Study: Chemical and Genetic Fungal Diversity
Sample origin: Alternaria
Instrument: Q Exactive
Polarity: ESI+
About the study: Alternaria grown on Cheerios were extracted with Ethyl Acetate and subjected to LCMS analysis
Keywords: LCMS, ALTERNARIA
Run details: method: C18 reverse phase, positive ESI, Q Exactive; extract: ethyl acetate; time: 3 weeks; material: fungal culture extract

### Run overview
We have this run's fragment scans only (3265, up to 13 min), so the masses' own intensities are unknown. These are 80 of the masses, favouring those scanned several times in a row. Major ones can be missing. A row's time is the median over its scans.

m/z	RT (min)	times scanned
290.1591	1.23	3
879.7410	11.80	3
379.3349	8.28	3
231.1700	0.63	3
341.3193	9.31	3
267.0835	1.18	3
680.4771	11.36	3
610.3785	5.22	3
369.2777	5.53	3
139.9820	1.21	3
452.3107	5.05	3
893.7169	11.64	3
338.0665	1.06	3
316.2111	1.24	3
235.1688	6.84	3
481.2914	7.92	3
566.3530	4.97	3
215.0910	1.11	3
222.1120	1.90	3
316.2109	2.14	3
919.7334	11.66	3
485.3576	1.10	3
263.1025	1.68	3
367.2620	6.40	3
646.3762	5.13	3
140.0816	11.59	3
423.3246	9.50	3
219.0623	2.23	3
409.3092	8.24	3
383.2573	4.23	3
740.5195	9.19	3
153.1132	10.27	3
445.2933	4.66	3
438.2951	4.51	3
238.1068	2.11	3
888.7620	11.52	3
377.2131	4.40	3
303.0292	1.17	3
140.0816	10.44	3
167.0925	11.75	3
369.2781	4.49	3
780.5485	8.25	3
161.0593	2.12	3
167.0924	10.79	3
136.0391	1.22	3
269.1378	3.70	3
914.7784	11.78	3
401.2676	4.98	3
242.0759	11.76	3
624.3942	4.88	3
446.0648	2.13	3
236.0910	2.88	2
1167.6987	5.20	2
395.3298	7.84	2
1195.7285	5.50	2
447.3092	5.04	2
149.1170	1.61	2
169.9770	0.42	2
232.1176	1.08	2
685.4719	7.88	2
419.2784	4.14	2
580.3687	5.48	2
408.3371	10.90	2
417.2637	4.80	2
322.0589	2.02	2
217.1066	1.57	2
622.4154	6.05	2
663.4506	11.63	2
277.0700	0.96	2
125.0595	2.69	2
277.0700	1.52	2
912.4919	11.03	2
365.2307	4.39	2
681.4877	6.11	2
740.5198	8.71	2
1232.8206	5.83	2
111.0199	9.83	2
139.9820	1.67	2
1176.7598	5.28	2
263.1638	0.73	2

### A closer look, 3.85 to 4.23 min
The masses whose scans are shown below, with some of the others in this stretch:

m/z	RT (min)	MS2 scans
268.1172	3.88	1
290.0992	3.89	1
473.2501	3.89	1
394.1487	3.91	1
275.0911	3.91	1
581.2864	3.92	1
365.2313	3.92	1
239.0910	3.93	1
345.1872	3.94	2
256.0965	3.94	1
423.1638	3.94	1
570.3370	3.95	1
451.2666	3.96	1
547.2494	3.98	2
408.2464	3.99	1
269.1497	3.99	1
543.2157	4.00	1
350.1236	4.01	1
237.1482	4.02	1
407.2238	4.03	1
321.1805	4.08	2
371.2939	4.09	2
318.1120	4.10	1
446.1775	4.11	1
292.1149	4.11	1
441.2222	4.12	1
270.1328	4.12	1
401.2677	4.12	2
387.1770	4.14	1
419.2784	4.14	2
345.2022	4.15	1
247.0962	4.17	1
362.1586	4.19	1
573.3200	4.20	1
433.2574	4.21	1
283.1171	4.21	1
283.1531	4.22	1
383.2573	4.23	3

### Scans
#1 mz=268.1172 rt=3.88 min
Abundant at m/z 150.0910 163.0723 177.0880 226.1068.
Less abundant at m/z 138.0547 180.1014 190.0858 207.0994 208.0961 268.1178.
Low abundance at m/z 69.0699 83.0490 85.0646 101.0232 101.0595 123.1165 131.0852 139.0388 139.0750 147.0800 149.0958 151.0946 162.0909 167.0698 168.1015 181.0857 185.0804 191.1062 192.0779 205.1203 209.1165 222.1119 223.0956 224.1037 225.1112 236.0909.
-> Likely formula C13H17NO5 ([M+H]+, ion C13H18NO5+). A better scan would help confirm this.
Fragment ions: 268.1178 C13H18NO5+ precursor | 236.0909 C12H14NO4+ (loss of CH4O) | 226.1068 C11H16NO4+ (loss of C2H2O) | 225.1112 C12H17O4+ (loss of HNCO) | 223.0956 C12H15O4+ (loss of CH3NO) | 222.1119 C12H16NO3+ (loss of CH2O2) | 209.1165 C12H17O3+ (loss of CHNO2) | 208.0961 C11H14NO3+ (loss of C2H4O2) | 191.1062 C12H15O2+ (loss of CH3NO3) | 190.0858 C11H12NO2+ (loss of C2H6O3) | 185.0804 C9H13O4+ (loss of C4H5NO) | 181.0857 C10H13O3+ (loss of C3H5NO2) | 180.1014 C10H14NO2+ (loss of C3H4O3) | 168.1015 C9H14NO2+ (loss of C4H4O3) | 167.0698 C9H11O3+ (loss of C4H7NO2) | 162.0909 C10H12NO+ (loss of C3H6O4) | 150.0910 C9H12NO+ (loss of C4H6O4) | 149.0958 C10H13O+ (loss of C3H5NO4) | 147.0800 C10H11O+ (loss of C3H7NO4) | 139.0750 C8H11O2+ (loss of C5H7NO3) | 139.0388 C7H7O3+ (loss of C6H11NO2) | 138.0547 C7H8NO2+ (loss of C6H10O3) | 131.0852 C10H11+ (loss of C3H7NO5) | 123.1165 C9H15+ (loss of C4H3NO5) | 101.0232 C4H5O3+ (loss of C9H13NO2) | 85.0646 C5H9O+ (loss of C8H9NO4) | 83.0490 C5H7O+ (loss of C8H11NO4) | 69.0699 C5H9+ (loss of C8H9NO5)
Possible structures for C13H17NO5 [M+H]+ (probability): CC(=O)OCc1ccc(C=O)n1CCCCC(=O)O (in silico) 8% | CC(=O)OCC(=O)c1cccn1CC(C)OC(C)=O 3% | something else 89%

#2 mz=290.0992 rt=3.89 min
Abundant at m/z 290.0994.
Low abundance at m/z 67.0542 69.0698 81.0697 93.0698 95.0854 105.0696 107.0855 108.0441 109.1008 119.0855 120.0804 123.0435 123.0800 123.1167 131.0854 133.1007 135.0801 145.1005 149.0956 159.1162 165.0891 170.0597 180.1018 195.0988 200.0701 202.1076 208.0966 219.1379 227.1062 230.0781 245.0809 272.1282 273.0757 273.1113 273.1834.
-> Appears at about the same time as scan 1, and together they fit one molecule, C13H17NO5, as [M+H]+ there and [M+Na]+ here. The ion is then C13H17NNaO5+.
Fragment ions: 290.0994 C13H17NNaO5+ precursor | 230.0781 C11H13NNaO3+ (loss of C2H4O2) | 208.0966 C11H14NO3+ (loss of C2H3NaO2) | 202.1076 C9H16NO4+ (loss of C4HNaO) | 200.0701 C12H10NO2+ | 180.1018 C10H14NO2+ (loss of C3H3NaO3) | 170.0597 C11H8NO+ | 165.0891 C8H14NaO2+ (loss of C5H3NO3) | 159.1162 C12H15+ (loss of CH2NNaO5) | 149.0956 C10H13O+ (loss of C3H4NNaO4) | 145.1005 C11H13+ (loss of C2H4NNaO5) | 135.0801 C9H11O+ (loss of C4H6NNaO4) | 133.1007 C10H13+ (loss of C3H4NNaO5) | 131.0854 C10H11+ (loss of C3H6NNaO5) | 123.1167 C9H15+ (loss of C4H2NNaO5) | 123.0800 C8H11O+ (loss of C5H6NNaO4) | 123.0435 C7H7O2+ (loss of C6H10NNaO3) | 120.0804 C8H10N+ (loss of C5H7NaO5) | 119.0855 C9H11+ (loss of C4H6NNaO5) | 109.1008 C8H13+ (loss of C5H4NNaO5) | 108.0441 C6H6NO+ (loss of C7H11NaO4) | 107.0855 C8H11+ (loss of C5H6NNaO5) | 105.0696 C8H9+ (loss of C5H8NNaO5) | 95.0854 C7H11+ (loss of C6H6NNaO5) | 93.0698 C7H9+ (loss of C6H8NNaO5) | 81.0697 C6H9+ | 69.0698 C5H9+ | 67.0542 C5H7+

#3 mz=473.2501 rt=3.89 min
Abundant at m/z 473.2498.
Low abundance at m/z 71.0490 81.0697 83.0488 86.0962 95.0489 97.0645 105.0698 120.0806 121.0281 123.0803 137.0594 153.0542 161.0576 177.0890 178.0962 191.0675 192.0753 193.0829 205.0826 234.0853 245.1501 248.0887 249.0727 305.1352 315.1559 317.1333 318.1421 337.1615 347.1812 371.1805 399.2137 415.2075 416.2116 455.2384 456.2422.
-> Tentative composition C25H38NaO7+.
Fragment ions: 473.2498 C25H38NaO7+ precursor | 455.2384 C25H36NaO6+ (loss of H2O) | 415.2075 C22H32NaO6+ (loss of C3H6O) | 399.2137 C22H32NaO5+ (loss of C3H6O2) | 347.1812 C18H28NaO5+ (loss of C7H10O2) | 337.1615 C16H26NaO6+ (loss of C9H12O) | 315.1559 C17H24NaO4+ (loss of C8H14O3) | 305.1352 C15H22NaO5+ (loss of C10H16O2) | 249.0727 C11H14NaO5+ | 245.1501 C14H22NaO2+ | 205.0826 C10H14NaO3+ | 193.0829 C9H14NaO3+ | 191.0675 C9H12NaO3+ | 177.0890 C9H14NaO2+ | 161.0576 C8H10NaO2+ | 153.0542 C8H9O3+ | 137.0594 C8H9O2+ | 123.0803 C8H11O+ | 121.0281 C7H5O2+ | 105.0698 C8H9+ | 97.0645 C6H9O+ | 95.0489 C6H7O+ | 83.0488 C5H7O+ | 81.0697 C6H9+ | 71.0490 C4H7O+

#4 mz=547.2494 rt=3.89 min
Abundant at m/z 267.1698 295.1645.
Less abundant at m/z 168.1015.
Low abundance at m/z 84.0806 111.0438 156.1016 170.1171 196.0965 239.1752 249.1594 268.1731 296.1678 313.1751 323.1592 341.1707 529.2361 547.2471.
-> Low-mass fragments fit 170.1171 C9H16NO2+, 84.0806 C5H10N+.

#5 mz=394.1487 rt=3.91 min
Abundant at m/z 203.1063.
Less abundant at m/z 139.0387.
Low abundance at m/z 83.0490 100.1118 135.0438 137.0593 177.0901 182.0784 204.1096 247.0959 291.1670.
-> Tentative composition C19H24NO8+.
Fragment ions: 247.0959 C14H15O4+ (loss of C5H9NO4) | 203.1063 C13H15O2+ (loss of C6H9NO6) | 177.0901 C11H13O2+ | 139.0387 C7H7O3+ | 83.0490 C5H7O+

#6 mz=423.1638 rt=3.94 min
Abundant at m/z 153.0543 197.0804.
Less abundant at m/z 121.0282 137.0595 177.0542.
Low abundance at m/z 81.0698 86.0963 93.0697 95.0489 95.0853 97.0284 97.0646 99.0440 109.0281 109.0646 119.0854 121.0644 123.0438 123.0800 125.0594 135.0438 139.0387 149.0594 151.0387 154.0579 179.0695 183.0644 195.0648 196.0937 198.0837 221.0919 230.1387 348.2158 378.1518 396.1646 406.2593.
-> Likely formula C21H26O9 ([M+H]+, ion C21H27O9+).
Fragment ions: 197.0804 C10H13O4+ | 195.0648 C10H11O4+ | 183.0644 C9H11O4+ | 179.0695 C10H11O3+ | 177.0542 C10H9O3+ | 153.0543 C8H9O3+ | 151.0387 C8H7O3+ | 149.0594 C9H9O2+ | 139.0387 C7H7O3+ | 137.0595 C8H9O2+ | 135.0438 C8H7O2+ | 125.0594 C7H9O2+ | 123.0800 C8H11O+ | 123.0438 C7H7O2+ | 121.0644 C8H9O+ | 121.0282 C7H5O2+ | 119.0854 C9H11+ | 109.0646 C7H9O+ | 109.0281 C6H5O2+ | 97.0646 C6H9O+ | 97.0284 C5H5O2+ | 95.0489 C6H7O+ | 81.0698 C6H9+

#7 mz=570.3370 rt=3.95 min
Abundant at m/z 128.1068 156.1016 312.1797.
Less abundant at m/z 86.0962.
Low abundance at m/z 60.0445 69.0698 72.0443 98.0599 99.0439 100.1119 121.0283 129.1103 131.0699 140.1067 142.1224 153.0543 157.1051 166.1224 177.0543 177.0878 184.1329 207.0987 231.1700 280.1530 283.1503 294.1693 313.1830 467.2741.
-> Low-mass fragments fit 156.1016 C8H14NO2+, 153.0543 C8H9O3+, 128.1068 C7H14NO+, 100.1119 C6H14N+, 98.0599 C5H8NO+, 86.0962 C5H12N+, 72.0443 C3H6NO+. Candidate ion formulas, none certain: C31H49NNaO7+ 0.09.

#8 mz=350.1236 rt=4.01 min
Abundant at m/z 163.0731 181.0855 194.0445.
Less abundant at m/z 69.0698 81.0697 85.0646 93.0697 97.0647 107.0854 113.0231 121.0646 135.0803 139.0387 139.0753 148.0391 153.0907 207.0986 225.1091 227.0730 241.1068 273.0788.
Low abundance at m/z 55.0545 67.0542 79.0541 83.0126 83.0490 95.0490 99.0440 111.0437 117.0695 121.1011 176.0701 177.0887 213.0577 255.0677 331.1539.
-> Likely formula C17H19NO7 ([M+H]+, ion C17H20NO7+). A better scan would help confirm this.
Fragment ions: 241.1068 C12H17O5+ (loss of C5H3NO2) | 194.0445 C9H8NO4+ (loss of C8H12O3) | 181.0855 C10H13O3+ (loss of C7H7NO4) | 176.0701 C10H10NO2+ (loss of C7H10O5) | 153.0907 C9H13O2+ (loss of C8H7NO5) | 148.0391 C8H6NO2+ | 139.0753 C8H11O2+ | 139.0387 C7H7O3+ | 135.0803 C9H11O+ | 121.1011 C9H13+ | 121.0646 C8H9O+ | 117.0695 C9H9+ | 113.0231 C5H5O3+ | 111.0437 C6H7O2+ | 107.0854 C8H11+ | 99.0440 C5H7O2+ | 97.0647 C6H9O+ | 95.0490 C6H7O+ | 93.0697 C7H9+ | 85.0646 C5H9O+ | 83.0490 C5H7O+ | 83.0126 C4H3O2+ | 81.0697 C6H9+ | 79.0541 C6H7+ | 69.0698 C5H9+ | 67.0542 C5H7+ | 55.0545 C4H7+

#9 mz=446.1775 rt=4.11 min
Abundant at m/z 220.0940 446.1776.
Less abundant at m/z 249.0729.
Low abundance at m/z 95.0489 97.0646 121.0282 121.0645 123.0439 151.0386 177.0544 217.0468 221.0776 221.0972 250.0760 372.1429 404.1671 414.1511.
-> Candidate ion formulas, none certain: C21H29NNaO8+ 0.17.

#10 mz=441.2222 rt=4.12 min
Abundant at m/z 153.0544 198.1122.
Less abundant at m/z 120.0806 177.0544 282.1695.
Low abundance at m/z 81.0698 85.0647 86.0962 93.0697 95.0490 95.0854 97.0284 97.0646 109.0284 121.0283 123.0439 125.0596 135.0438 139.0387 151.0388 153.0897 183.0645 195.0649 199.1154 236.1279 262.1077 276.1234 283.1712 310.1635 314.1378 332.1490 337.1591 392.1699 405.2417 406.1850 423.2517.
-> Candidate ion formulas, none certain: C21H33N2O8+ 0.66. Under C21H33N2O8+: fragments: 406.1850 C21H28NO7+, 392.1699 C20H26NO7+, 337.1591 C13H25N2O8+, 332.1490 C18H22NO5+, 314.1378 C18H20NO4+, 310.1635 C16H24NO5+, 282.1695 C15H24NO4+, 276.1234 C15H18NO4+, 262.1077 C14H16NO4+, 236.1279 C13H18NO3+, 198.1122 C10H16NO3+, 195.0649 C10H11O4+, 183.0645 C9H11O4+, 177.0544 C10H9O3+, 153.0897 C9H13O2+, 153.0544 C8H9O3+, 151.0388 C8H7O3+, 139.0387 C7H7O3+, 135.0438 C8H7O2+, 125.0596 C7H9O2+, 123.0439 C7H7O2+, 121.0283 C7H5O2+, 120.0806 C8H10N+, 109.0284 C6H5O2+, 97.0646 C6H9O+, 97.0284 C5H5O2+, 95.0854 C7H11+, 95.0490 C6H7O+, 93.0697 C7H9+, 86.0962 C5H12N+, 85.0647 C5H9O+, 81.0698 C6H9+.

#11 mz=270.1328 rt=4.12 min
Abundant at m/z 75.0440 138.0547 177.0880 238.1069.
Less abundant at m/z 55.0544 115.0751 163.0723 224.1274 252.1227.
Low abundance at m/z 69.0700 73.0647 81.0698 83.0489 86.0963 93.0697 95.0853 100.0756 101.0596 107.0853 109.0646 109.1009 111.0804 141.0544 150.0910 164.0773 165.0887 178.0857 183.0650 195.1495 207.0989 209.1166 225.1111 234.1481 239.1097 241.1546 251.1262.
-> Likely formula C13H19NO5 ([M+H]+, ion C13H20NO5+).
Fragment ions: 252.1227 C13H18NO4+ (loss of H2O) | 238.1069 C12H16NO4+ (loss of CH4O) | 225.1111 C12H17O4+ (loss of CH3NO) | 224.1274 C12H18NO3+ (loss of CH2O2) | 209.1166 C12H17O3+ (loss of CH3NO2) | 183.0650 C9H11O4+ (loss of C4H9NO) | 178.0857 C10H12NO2+ (loss of C3H8O3) | 150.0910 C9H12NO+ (loss of C4H8O4) | 138.0547 C7H8NO2+ (loss of C6H12O3) | 115.0751 C6H11O2+ (loss of C7H9NO3) | 109.1009 C8H13+ (loss of C5H7NO5) | 107.0853 C8H11+ (loss of C5H9NO5) | 101.0596 C5H9O2+ (loss of C8H11NO3) | 100.0756 C5H10NO+ (loss of C8H10O4) | 95.0853 C7H11+ (loss of C6H9NO5) | 86.0963 C5H12N+ (loss of C8H8O5) | 83.0489 C5H7O+ (loss of C8H13NO4) | 81.0698 C6H9+ (loss of C7H11NO5) | 75.0440 C3H7O2+ (loss of C10H13NO3) | 73.0647 C4H9O+ (loss of C9H11NO4) | 55.0544 C4H7+

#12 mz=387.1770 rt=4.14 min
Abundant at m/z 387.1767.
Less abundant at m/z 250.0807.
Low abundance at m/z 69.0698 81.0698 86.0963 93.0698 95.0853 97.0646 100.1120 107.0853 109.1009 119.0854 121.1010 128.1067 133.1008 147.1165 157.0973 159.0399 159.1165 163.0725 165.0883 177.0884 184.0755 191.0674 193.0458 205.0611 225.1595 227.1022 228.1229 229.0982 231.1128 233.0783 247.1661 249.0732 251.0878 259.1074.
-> Low-mass fragments fit 121.1010 C9H13+, 119.0854 C9H11+, 109.1009 C8H13+, 107.0853 C8H11+, 100.1120 C6H14N+, 95.0853 C7H11+, 93.0698 C7H9+, 86.0963 C5H12N+, 81.0698 C6H9+.

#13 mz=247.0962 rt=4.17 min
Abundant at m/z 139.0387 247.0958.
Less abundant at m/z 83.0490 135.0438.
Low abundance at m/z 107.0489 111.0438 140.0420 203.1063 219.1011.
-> Composition C14H15O4+; not identified further.
Fragment ions: 247.0958 C14H15O4+ precursor | 219.1011 C13H15O3+ (loss of CO) | 203.1063 C13H15O2+ (loss of CO2) | 139.0387 C7H7O3+ (loss of C7H8O) | 135.0438 C8H7O2+ (loss of C6H8O2) | 83.0490 C5H7O+ (loss of C9H8O3)
Possible structures (probability): COc1cc(-c2c(C)cccc2O)oc(=O)c1C as [M+H]+ (in silico) 7% | Infectopyrone, COc1cc(C(C)=CC(C)=CC(=O)O)oc(=O)c1C as [M+H-H2O]+ 6% | COc1cc(=O)oc(C=CC=CC=CC=O)c1C as [M+H]+ (in silico) 3% | something else 84%

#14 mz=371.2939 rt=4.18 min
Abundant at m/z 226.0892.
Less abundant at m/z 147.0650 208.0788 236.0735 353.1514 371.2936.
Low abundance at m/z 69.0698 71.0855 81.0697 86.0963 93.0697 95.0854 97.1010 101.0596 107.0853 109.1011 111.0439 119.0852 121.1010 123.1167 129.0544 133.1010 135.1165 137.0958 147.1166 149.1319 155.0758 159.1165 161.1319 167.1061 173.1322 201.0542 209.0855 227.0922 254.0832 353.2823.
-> Tentative composition C25H39O2+. Much of the strong signal is not assigned to this ion.

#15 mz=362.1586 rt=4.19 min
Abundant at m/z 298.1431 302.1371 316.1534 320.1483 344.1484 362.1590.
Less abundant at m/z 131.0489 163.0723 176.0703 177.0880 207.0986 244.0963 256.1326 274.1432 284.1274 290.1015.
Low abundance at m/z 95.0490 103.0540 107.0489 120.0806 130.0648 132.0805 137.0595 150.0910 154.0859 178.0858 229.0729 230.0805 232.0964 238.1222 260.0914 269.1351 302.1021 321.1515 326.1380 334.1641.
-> Likely formula C19H23NO6 ([M+H]+, ion C19H24NO6+).
Fragment ions: 362.1590 C19H24NO6+ precursor | 344.1484 C19H22NO5+ (loss of H2O) | 334.1641 C18H24NO5+ (loss of CO) | 326.1380 C19H20NO4+ (loss of 2 H2O) | 320.1483 C17H22NO5+ (loss of C2H2O) | 316.1534 C18H22NO4+ (loss of CH2O2) | 302.1371 C17H20NO4+ (loss of C2H4O2) | 302.1021 C16H16NO5+ (loss of C3H8O) | 298.1431 C18H20NO3+ (loss of CH2O2 + H2O) | 290.1015 C15H16NO5+ (loss of C4H8O) | 284.1274 C17H18NO3+ (loss of C2H6O3) | 274.1432 C16H20NO3+ (loss of C3H4O3) | 260.0914 C14H14NO4+ (loss of C5H10O2) | 256.1326 C16H18NO2+ (loss of C3H6O4) | 244.0963 C14H14NO3+ (loss of C5H10O3) | 238.1222 C16H16NO+ (loss of C3H8O5) | 232.0964 C13H14NO3+ (loss of C6H10O3) | 230.0805 C13H12NO3+ (loss of C6H12O3) | 229.0729 C13H11NO3+• | 178.0858 C10H12NO2+ (loss of C9H12O4) | 176.0703 C10H10NO2+ (loss of C9H14O4) | 154.0859 C8H12NO2+ | 150.0910 C9H12NO+ | 137.0595 C8H9O2+ | 132.0805 C9H10N+ | 131.0489 C9H7O+ | 130.0648 C9H8N+ | 120.0806 C8H10N+ | 107.0489 C7H7O+ | 103.0540 C8H7+ | 95.0490 C6H7O+

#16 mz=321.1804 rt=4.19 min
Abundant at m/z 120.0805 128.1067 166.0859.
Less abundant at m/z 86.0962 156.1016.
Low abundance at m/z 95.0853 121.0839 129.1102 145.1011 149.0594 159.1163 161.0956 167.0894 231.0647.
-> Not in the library, but it fragments like Valylphenylalanine (CC(C)C(N)C(=O)NC(Cc1ccccc1)C(=O)O) offset by +56.0262 = +C3H4O. Ion C17H25N2O4+, neutral C17H24N2O4. The formula is firmer than the structure.
Fragment ions: 166.0859 C9H12NO2+ (loss of C8H13NO2) | 161.0956 C11H13O+ (loss of C6H12N2O3) | 149.0594 C9H9O2+ (loss of C8H16N2O2) | 128.1067 C7H14NO+ (loss of C10H11NO3) | 120.0805 C8H10N+

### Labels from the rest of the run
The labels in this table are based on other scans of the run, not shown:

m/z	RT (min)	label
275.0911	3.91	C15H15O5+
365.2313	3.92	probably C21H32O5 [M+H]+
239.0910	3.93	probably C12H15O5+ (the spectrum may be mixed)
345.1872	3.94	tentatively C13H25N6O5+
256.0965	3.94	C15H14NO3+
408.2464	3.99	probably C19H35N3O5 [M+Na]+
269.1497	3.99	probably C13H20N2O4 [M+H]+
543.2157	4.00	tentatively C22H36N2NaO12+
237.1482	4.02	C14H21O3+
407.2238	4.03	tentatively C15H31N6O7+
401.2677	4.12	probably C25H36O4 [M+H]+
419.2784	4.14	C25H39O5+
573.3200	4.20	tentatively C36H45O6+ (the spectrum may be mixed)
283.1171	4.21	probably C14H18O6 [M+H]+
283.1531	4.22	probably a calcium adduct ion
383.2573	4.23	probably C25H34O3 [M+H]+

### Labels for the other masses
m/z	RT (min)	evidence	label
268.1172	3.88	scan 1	probably C13H17NO5 [M+H]+
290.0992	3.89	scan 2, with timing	probably [M+Na]+ of the molecule that gives 268.1172 (C13H17NO5)
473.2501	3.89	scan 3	tentatively C25H38NaO7+
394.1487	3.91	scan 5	tentatively C19H24NO8+
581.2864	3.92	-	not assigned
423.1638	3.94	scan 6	probably C21H26O9 [M+H]+
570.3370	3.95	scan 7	not assigned
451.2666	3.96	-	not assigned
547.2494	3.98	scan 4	not assigned
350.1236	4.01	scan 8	probably C17H19NO7 [M+H]+
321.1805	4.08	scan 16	C17H25N2O4+
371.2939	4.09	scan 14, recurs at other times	tentatively C25H39O2+ (the spectrum may be mixed) (perhaps background, or a peak's tail)
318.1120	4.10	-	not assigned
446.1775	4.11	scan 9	not assigned
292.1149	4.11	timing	probably [M+Na]+ of the molecule that gives 270.1328 (C13H19NO5)
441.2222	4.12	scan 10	not assigned
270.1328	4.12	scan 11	probably C13H19NO5 [M+H]+
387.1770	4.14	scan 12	not assigned
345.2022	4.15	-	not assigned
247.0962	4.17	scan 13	C14H15O4+
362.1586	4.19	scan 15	probably C19H23NO6 [M+H]+
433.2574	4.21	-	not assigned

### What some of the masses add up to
- At 3.88 min, 2 masses probably come from one molecule, C13H17NO5: 268.1172 [M+H]+ and 290.0992 [M+Na]+.
- At 4.12 min, 2 masses probably come from one molecule, C13H19NO5: 270.1328 [M+H]+ and 292.1149 [M+Na]+.